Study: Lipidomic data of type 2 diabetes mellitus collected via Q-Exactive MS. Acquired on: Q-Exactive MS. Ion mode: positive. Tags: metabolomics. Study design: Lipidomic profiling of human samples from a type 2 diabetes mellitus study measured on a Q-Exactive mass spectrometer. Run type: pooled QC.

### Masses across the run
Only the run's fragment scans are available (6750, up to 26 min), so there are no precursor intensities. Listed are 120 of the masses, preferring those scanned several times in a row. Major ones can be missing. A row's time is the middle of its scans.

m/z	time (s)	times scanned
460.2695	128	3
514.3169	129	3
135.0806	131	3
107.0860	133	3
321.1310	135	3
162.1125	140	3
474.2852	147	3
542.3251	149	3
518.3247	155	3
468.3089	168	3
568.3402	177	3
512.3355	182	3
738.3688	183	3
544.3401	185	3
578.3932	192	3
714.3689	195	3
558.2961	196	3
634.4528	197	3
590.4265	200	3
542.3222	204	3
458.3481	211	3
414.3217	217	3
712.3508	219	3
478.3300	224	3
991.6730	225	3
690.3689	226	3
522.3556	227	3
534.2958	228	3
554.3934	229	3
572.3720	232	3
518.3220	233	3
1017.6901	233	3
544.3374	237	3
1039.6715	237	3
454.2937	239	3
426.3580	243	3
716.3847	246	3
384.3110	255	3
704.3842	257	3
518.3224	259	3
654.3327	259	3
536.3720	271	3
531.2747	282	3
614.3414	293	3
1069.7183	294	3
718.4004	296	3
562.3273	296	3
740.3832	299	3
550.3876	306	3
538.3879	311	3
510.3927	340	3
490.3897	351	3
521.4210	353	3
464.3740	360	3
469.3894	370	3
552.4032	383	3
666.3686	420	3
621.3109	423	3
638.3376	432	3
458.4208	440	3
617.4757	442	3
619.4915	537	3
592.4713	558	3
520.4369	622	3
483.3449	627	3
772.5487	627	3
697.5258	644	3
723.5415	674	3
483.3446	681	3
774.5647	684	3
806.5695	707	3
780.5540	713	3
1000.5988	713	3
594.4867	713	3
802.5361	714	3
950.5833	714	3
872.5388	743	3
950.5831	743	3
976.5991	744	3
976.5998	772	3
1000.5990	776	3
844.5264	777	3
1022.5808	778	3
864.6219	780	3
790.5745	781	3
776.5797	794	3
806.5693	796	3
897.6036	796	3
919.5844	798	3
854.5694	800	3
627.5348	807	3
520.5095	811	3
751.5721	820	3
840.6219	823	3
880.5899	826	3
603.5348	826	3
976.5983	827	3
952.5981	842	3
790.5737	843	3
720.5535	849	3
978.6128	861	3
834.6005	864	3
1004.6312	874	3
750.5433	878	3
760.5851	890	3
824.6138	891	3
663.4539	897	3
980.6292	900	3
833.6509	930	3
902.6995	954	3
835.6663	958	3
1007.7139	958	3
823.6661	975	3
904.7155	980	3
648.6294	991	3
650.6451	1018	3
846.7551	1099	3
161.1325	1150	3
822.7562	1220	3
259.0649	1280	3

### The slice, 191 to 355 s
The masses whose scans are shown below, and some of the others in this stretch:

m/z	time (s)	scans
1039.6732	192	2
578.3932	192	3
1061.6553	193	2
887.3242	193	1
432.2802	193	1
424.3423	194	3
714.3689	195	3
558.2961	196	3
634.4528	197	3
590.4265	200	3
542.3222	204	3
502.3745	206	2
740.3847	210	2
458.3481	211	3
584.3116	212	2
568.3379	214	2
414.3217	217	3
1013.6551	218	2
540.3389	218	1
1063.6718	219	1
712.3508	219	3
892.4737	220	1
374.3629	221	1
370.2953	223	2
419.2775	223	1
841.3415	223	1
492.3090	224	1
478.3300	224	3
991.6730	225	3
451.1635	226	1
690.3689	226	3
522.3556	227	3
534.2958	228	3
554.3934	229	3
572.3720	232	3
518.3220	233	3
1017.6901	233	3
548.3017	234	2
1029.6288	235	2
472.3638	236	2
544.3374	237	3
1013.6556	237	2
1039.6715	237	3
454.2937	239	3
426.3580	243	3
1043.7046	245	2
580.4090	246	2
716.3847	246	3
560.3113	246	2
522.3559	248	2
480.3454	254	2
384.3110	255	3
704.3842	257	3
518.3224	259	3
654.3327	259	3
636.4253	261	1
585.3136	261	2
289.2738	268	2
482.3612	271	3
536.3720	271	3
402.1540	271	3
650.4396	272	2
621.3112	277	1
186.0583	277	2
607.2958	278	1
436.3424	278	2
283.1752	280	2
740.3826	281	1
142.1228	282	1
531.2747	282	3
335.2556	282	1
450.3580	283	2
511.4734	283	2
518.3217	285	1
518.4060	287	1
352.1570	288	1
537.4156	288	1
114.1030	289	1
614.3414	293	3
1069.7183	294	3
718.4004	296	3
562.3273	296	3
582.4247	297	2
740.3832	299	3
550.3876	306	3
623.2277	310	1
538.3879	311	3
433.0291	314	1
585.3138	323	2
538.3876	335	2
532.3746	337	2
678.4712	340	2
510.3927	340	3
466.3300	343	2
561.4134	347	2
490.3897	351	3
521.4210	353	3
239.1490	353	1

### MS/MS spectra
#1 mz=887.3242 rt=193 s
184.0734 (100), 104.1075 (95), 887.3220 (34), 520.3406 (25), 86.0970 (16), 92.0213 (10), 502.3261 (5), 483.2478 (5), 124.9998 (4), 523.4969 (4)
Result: Fragments with one fitting formula: 104.1075 C5H14NO+, 86.0970 C5H12N+.

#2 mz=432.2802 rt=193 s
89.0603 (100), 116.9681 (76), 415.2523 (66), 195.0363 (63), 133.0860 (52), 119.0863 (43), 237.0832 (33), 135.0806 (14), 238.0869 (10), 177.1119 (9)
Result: Likely Nonaethylene glycol, OCCOCCOCCOCCOCCOCCOCCOCCOCCO or a close isomer (C18H38O10, [M+NH4]+).

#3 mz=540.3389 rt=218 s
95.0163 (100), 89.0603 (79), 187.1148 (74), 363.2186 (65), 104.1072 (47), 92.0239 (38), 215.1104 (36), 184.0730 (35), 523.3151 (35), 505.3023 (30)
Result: Neutral losses: NH3 to 523.3151, H2O + NH3 to 505.3023. Fragments with one fitting formula: 104.1072 C5H14NO+, 89.0603 C4H9O2+.

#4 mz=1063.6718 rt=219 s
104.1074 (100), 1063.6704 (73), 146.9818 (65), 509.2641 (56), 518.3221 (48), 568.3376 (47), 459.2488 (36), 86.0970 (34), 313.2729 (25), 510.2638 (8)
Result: Fragments with one fitting formula: 104.1074 C5H14NO+, 86.0970 C5H12N+.

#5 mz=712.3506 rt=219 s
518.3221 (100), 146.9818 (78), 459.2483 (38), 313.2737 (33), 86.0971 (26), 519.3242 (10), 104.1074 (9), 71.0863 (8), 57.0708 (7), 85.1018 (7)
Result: Fragments with one fitting formula: 104.1074 C5H14NO+, 86.0971 C5H12N+, 85.1018 C6H13+, 71.0863 C5H11+.

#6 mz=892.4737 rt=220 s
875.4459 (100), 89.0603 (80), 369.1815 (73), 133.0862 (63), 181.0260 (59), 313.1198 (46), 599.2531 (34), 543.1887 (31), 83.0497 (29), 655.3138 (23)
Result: Fragments with one fitting formula: 133.0862 C6H13O3+, 89.0603 C4H9O2+, 83.0497 C5H7O+.

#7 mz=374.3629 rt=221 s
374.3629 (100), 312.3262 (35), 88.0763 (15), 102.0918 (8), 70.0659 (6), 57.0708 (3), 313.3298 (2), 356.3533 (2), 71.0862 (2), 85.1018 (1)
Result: Ion formula C22H48NO3+; adduct and structure open.

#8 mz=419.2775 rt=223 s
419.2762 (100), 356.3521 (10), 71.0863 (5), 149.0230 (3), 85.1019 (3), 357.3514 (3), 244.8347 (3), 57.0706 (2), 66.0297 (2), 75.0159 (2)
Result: Ion formula C23H40NaO5+; adduct and structure open. Another ion of the same compound would help confirm this.

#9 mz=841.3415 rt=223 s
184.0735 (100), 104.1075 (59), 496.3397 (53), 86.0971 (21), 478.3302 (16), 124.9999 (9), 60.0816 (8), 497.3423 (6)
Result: Fragments with one fitting formula: 104.1075 C5H14NO+, 86.0971 C5H12N+.

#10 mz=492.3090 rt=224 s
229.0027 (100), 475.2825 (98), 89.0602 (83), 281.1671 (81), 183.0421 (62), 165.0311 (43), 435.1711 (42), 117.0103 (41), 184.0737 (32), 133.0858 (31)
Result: Fragments with one fitting formula: 89.0602 C4H9O2+.

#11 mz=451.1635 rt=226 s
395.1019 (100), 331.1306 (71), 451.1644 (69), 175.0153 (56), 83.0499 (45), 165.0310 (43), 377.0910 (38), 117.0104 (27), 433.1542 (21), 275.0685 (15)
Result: Tentative composition C19H33O8P2+.

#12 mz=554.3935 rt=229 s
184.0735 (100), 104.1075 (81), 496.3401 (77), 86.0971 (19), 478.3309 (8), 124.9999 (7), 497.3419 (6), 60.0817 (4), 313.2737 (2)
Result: Likely formula C26H53N2O7P ([M+NH4]+, ion C26H57N3O7P+).
Peak formulas, by exact mass:
- 496.3401 C24H51NO7P+
- 478.3309 C24H49NO6P+
- 184.0735 C5H15NO4P+
- 124.9999 C2H6O4P+
- 104.1075 C5H14NO+
- 86.0971 C5H12N+

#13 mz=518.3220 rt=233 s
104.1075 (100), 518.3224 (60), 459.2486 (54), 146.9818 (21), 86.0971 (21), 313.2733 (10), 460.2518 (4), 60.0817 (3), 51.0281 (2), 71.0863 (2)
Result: LPC 16:0, C24H50NO7P, [M+Na]+ (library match). Belongs to lysophosphatidylcholine.
Peak formulas, by exact mass:
- 518.3224 C24H50NNaO7P+ (precursor)
- 459.2486 C21H41NaO7P+
- 146.9818 C2H5NaO4P+
- 104.1075 C5H14NO+
- 86.0971 C5H12N+
- 71.0863 C5H11+
- 60.0817 C3H10N+

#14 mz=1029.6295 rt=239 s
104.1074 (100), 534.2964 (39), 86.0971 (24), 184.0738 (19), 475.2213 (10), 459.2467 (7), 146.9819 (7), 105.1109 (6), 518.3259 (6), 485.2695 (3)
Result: Elutes with scan 13, and the two masses fit one molecule, C24H50NO7P, as [M+Na]+ there and [2M+K]+ here. The ion is then C48H100KN2O14P2+.
Peak formulas, by exact mass:
- 104.1074 C5H14NO+
- 86.0971 C5H12N+

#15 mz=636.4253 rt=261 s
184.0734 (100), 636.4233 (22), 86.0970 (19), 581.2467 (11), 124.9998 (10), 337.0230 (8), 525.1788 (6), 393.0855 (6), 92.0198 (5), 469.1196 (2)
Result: Likely formula C32H62NO9P ([M+H]+, ion C32H63NO9P+). Class: Glycerophospholipids.
Peak formulas, by exact mass:
- 636.4233 C32H63NO9P+ (precursor)
- 184.0734 C5H15NO4P+
- 124.9998 C2H6O4P+
- 86.0970 C5H12N+

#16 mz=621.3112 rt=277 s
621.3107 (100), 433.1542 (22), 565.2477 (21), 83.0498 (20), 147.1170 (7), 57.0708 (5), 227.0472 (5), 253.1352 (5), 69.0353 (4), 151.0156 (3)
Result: Tentative composition C33H51O7P2+.
Peak formulas, by exact mass:
- 621.3107 C33H51O7P2+ (precursor)
- 433.1542 C19H31O7P2+
- 227.0472 C10H12O4P+
- 151.0156 C4H8O4P+
- 147.1170 C11H15+
- 83.0498 C5H7O+
- 57.0708 C4H9+

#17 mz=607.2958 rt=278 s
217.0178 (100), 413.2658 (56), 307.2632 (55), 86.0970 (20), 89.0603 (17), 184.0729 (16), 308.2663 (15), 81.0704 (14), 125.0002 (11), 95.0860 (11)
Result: Fragments with one fitting formula: 95.0860 C7H11+, 89.0603 C4H9O2+, 86.0970 C5H12N+, 81.0704 C6H9+.

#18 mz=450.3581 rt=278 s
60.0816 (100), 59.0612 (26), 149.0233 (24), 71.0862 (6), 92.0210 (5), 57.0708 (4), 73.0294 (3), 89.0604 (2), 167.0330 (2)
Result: Tentative composition C27H48NO4+. This spectrum alone may not be enough to confirm it.
Peak formulas, by exact mass:
- 149.0233 C8H5O3+
- 71.0862 C5H11+
- 60.0816 C3H10N+
- 57.0708 C4H9+

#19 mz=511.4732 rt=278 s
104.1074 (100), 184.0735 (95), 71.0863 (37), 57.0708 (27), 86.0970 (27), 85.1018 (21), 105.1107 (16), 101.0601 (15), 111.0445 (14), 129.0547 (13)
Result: Fragments with one fitting formula: 129.0547 C6H9O3+, 111.0445 C6H7O2+, 104.1074 C5H14NO+, 101.0601 C5H9O2+, 86.0970 C5H12N+, 85.1018 C6H13+, 71.0863 C5H11+.

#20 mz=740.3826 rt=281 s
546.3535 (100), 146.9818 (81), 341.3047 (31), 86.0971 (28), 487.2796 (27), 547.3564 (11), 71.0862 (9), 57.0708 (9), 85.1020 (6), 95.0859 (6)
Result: Fragments with one fitting formula: 95.0859 C7H11+, 86.0971 C5H12N+, 85.1020 C6H13+, 71.0862 C5H11+.

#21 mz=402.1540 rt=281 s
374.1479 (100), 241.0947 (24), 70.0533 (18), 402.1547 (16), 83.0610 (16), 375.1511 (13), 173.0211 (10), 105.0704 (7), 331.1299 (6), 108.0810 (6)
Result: Fragments with one fitting formula: 108.0810 C7H10N+, 105.0704 C8H9+, 83.0610 C4H7N2+. Tentative formulas, best first: C15H25N5O6P+ 0.13.

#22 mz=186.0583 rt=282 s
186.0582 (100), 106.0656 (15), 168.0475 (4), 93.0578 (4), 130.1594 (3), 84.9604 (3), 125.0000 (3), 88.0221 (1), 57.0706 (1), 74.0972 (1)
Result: Tentative composition C8H12NO2S+.
Peak formulas, by exact mass:
- 186.0582 C8H12NO2S+ (precursor)
- 168.0475 C8H10NOS+
- 106.0656 C7H8N+
- 93.0578 C6H7N+•
- 88.0221 C3H6NS+
- 57.0706 C4H9+

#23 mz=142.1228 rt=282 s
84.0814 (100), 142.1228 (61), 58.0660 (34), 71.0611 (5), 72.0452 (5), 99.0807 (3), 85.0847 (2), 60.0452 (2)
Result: Likely formula C8H15NO ([M+H]+, ion C8H16NO+).
Peak formulas, by exact mass:
- 142.1228 C8H16NO+ (precursor)
- 84.0814 C5H10N+
- 72.0452 C3H6NO+
- 58.0660 C3H8N+

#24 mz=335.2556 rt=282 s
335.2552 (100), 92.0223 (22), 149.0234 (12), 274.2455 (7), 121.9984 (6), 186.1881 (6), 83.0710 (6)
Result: Ion formula C19H36NaO3+; adduct and structure open. Another ion of the same compound would help confirm this.

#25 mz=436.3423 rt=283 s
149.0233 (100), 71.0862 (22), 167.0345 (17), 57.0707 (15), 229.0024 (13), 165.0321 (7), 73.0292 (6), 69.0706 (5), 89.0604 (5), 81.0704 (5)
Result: Likely formula C26H42O4 ([M+NH4]+, ion C26H46NO4+). Class: Benzene and substituted derivatives.
Peak formulas, by exact mass:
- 167.0345 C8H7O4+
- 149.0233 C8H5O3+
- 81.0704 C6H9+
- 73.0292 C3H5O2+
- 71.0862 C5H11+
- 69.0706 C5H9+
- 57.0707 C4H9+
Structure candidates for C26H42O4 [M+NH4]+, most likely first:
- Dinonyl phthalate, CCCCCCCCCOC(=O)c1ccccc1C(=O)OCCCCCCCCC: 0.11
- Octyl decyl phthalate, CCCCCCCCCCOC(=O)c1ccccc1C(=O)OCCCCCCCC: 0.05
- 1-O-heptyl 2-O-undecyl benzene-1,2-dicarboxylate, CCCCCCCCCCCOC(=O)c1ccccc1C(=O)OCCCCCCC: 0.04
- bis(2-ethylheptyl) benzene-1,2-dicarboxylate, CCCCCC(CC)COC(=O)c1ccccc1C(=O)OCC(CC)CCCCC: 0.03
- something else: 0.77

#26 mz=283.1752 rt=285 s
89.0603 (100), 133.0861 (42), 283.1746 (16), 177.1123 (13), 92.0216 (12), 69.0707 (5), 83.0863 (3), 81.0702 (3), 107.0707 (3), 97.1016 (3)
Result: Likely Hexaethylene glycol, OCCOCCOCCOCCOCCOCCO or a close isomer (C12H26O7, [M+H]+). Class: Organooxygen compounds.
Peak formulas, by exact mass:
- 283.1746 C12H27O7+ (precursor)
- 177.1123 C8H17O4+
- 133.0861 C6H13O3+
- 89.0603 C4H9O2+
- 69.0707 C5H9+
Structure candidates for C12H26O7 [M+H]+, most likely first:
- Hexaethylene glycol, OCCOCCOCCOCCOCCOCCO: 0.45
- something else: 0.55

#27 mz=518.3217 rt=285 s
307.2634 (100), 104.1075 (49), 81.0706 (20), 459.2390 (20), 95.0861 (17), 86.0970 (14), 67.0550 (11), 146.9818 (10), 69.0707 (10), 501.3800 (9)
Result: A weak lead: LPC 16:0, C24H50NO7P, [M+Na]+.
Peak formulas, by exact mass:
- 307.2634 C20H35O2+
- 146.9818 C2H5NaO4P+
- 104.1075 C5H14NO+
- 95.0861 C7H11+
- 86.0970 C5H12N+
- 81.0706 C6H9+
- 69.0707 C5H9+
- 67.0550 C5H7+

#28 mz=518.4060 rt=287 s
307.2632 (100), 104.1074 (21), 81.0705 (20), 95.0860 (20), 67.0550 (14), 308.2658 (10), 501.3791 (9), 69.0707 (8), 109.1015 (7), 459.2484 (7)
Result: Ion formula C28H56NO7+; adduct and structure open. Much of the strong signal is not assigned to this ion.

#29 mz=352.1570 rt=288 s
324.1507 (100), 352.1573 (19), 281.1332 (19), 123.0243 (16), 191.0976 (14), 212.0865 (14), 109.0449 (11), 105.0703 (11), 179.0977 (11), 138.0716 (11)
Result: Fragments with one fitting formula: 105.0703 C8H9+.

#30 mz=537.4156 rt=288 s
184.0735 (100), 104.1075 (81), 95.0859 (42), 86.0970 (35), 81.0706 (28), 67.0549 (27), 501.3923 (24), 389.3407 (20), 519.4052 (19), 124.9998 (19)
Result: Fragments with one fitting formula: 104.1075 C5H14NO+, 95.0859 C7H11+, 86.0970 C5H12N+, 81.0706 C6H9+, 67.0549 C5H7+.

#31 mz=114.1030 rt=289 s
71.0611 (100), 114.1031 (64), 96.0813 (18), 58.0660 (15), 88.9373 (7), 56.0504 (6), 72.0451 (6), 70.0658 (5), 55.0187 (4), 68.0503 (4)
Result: Likely formula C5H11N3 ([M+H]+, ion C5H12N3+).
Peak formulas, by exact mass:
- 114.1031 C5H12N3+ (precursor)
- 71.0611 C3H7N2+
- 70.0658 C4H8N+
- 58.0660 C3H8N+
- 56.0504 C3H6N+

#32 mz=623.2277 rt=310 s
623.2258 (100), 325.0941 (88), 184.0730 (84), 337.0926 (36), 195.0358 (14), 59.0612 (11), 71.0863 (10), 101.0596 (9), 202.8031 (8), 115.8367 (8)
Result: Fragments with one fitting formula: 101.0596 C5H9O2+, 71.0863 C5H11+.

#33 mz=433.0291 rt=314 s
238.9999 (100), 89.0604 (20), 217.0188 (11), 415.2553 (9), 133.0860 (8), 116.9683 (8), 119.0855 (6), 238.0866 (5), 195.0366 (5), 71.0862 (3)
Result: Fragments with one fitting formula: 133.0860 C6H13O3+, 119.0855 C9H11+, 89.0604 C4H9O2+.

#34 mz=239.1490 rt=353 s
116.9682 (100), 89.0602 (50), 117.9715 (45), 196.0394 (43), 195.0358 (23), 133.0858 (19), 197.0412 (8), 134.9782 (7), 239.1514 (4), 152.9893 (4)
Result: Tentative composition C10H23O6+. This spectrum alone may not be enough to confirm it. Much of the strong signal is not assigned to this ion.

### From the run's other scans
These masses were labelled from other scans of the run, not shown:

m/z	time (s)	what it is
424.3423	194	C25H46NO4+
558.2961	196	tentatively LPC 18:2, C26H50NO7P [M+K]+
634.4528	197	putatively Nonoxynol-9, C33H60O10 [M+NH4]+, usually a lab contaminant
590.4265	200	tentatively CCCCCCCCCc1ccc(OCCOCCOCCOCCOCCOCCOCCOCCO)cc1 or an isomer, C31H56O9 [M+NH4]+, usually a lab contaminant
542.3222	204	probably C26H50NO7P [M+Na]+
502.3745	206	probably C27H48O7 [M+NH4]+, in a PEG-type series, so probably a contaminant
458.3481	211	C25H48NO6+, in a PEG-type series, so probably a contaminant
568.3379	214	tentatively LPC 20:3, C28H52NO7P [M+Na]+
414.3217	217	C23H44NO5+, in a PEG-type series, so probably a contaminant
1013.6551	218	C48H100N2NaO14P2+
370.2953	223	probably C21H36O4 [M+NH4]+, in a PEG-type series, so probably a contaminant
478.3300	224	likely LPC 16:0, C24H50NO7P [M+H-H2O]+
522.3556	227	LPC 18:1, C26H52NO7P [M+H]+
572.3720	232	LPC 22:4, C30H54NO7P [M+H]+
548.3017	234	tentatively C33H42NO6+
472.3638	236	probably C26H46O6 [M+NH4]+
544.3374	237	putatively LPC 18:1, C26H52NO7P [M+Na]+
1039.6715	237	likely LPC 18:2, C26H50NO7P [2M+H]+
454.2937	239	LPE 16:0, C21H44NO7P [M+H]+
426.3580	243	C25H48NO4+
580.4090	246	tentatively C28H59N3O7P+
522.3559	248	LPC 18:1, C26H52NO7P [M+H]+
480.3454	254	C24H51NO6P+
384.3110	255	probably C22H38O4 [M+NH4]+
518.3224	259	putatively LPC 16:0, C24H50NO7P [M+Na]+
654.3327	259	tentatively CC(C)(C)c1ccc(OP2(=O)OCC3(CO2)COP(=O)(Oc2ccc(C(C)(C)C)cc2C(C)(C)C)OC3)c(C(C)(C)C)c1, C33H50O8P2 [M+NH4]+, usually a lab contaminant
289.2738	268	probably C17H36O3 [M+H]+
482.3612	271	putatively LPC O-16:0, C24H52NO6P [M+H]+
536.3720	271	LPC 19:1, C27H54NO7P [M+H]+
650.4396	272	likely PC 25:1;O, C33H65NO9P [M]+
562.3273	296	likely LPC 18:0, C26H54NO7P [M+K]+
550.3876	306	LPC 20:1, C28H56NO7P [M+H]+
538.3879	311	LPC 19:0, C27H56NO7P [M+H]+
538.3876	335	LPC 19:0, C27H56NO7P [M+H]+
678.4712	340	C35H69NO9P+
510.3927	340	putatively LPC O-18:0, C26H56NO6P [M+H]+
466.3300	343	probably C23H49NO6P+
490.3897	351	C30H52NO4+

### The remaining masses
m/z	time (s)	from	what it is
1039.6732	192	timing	probably [2M+H]+ of the molecule that gives 558.2961 (tentatively LPC 18:2)
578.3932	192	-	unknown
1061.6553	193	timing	probably [2M+Na]+ of the molecule that gives 558.2961 (tentatively LPC 18:2)
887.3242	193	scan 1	unknown
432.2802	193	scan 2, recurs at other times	likely Nonaethylene glycol or an isomer, C18H38O10 [M+NH4]+, usually a lab contaminant (perhaps background, or a peak's tail)
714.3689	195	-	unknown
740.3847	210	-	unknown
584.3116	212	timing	probably [M+K]+ of the molecule that gives 568.3379 (tentatively LPC 20:3)
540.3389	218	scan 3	unknown
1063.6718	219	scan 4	unknown
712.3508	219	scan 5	unknown
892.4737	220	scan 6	unknown
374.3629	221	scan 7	probably C22H48NO3+
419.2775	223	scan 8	probably C23H40NaO5+
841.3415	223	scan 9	unknown
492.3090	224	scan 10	unknown
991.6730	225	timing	probably [2M+H]+ of the molecule that gives 478.3300 (likely LPC 16:0)
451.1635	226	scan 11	tentatively C19H33O8P2+
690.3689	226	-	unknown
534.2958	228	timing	probably [M+K]+ of the molecule that gives 518.3220 (putatively LPC 16:0)
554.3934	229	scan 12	probably C26H53N2O7P [M+NH4]+
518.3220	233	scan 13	putatively LPC 16:0, C24H50NO7P [M+Na]+
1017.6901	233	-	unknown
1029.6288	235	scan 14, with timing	probably [2M+K]+ of the molecule that gives 518.3220 (putatively LPC 16:0)
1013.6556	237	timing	probably [2M+Na]+ of the molecule that gives 518.3220 (putatively LPC 16:0)
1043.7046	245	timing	probably [2M+H]+ of the molecule that gives 522.3559 (LPC 18:1)
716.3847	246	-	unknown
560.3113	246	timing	probably [M+K]+ of the molecule that gives 522.3559 (LPC 18:1)
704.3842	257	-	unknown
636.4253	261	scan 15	probably C32H62NO9P [M+H]+
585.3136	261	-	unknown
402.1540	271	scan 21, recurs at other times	unknown (perhaps background, or a peak's tail)
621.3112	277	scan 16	tentatively C33H51O7P2+
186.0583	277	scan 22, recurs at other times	tentatively C8H12NO2S+ (perhaps background, or a peak's tail)
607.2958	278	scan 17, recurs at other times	unknown (perhaps background, or a peak's tail)
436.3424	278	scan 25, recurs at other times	probably C26H42O4 [M+NH4]+ (perhaps background, or a peak's tail)
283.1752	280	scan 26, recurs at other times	likely Hexaethylene glycol or an isomer, C12H26O7 [M+H]+, usually a lab contaminant (perhaps background, or a peak's tail)
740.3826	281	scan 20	unknown
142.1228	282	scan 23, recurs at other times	probably C8H15NO [M+H]+ (perhaps background, or a peak's tail)
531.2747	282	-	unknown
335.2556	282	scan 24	probably C19H36NaO3+
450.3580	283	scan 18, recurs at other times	tentatively C27H48NO4+ (perhaps background, or a peak's tail)
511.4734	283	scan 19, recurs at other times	unknown (perhaps background, or a peak's tail)
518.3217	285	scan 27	tentatively LPC 16:0, C24H50NO7P [M+Na]+
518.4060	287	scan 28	probably C28H56NO7+ (the spectrum may be mixed)
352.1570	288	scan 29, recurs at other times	unknown (perhaps background, or a peak's tail)
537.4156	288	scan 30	unknown
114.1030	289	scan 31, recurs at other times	probably C5H11N3 [M+H]+ (perhaps background, or a peak's tail)
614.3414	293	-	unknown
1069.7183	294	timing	probably [2M+Na]+ of the molecule that gives 562.3273 (likely LPC 18:0)
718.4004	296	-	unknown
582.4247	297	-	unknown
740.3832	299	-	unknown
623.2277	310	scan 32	unknown
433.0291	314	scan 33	unknown
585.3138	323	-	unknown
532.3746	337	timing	probably [M+Na]+ of the molecule that gives 510.3927 (putatively LPC O-18:0)
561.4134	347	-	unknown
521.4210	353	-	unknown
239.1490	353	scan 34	tentatively C10H23O6+ (the spectrum may be mixed)

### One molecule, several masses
- At 196 s, 3 masses probably come from one molecule, tentatively LPC 18:2 (C26H50NO7P): 558.2961 [M+K]+, 1039.6732 [2M+H]+ and 1061.6553 [2M+Na]+.
- At 214 s, 2 masses probably come from one molecule, tentatively LPC 20:3 (C28H52NO7P): 568.3379 [M+Na]+ and 584.3116 [M+K]+.
- At 224 s, 2 masses probably come from one molecule, likely LPC 16:0 (C24H50NO7P): 478.3300 [M+H-H2O]+ and 991.6730 [2M+H]+.
- At 233 s, 4 masses probably come from one molecule, putatively LPC 16:0 (C24H50NO7P): 518.3220 [M+Na]+, 534.2958 [M+K]+, 1013.6556 [2M+Na]+ and 1029.6288 [2M+K]+.
- At 248 s, 3 masses probably come from one molecule, LPC 18:1 (C26H52NO7P): 522.3559 [M+H]+, 560.3113 [M+K]+ and 1043.7046 [2M+H]+.
- At 296 s, 2 masses probably come from one molecule, likely LPC 18:0 (C26H54NO7P): 562.3273 [M+K]+ and 1069.7183 [2M+Na]+.
- At 340 s, 2 masses probably come from one molecule, putatively LPC O-18:0 (C26H56NO6P): 510.3927 [M+H]+ and 532.3746 [M+Na]+.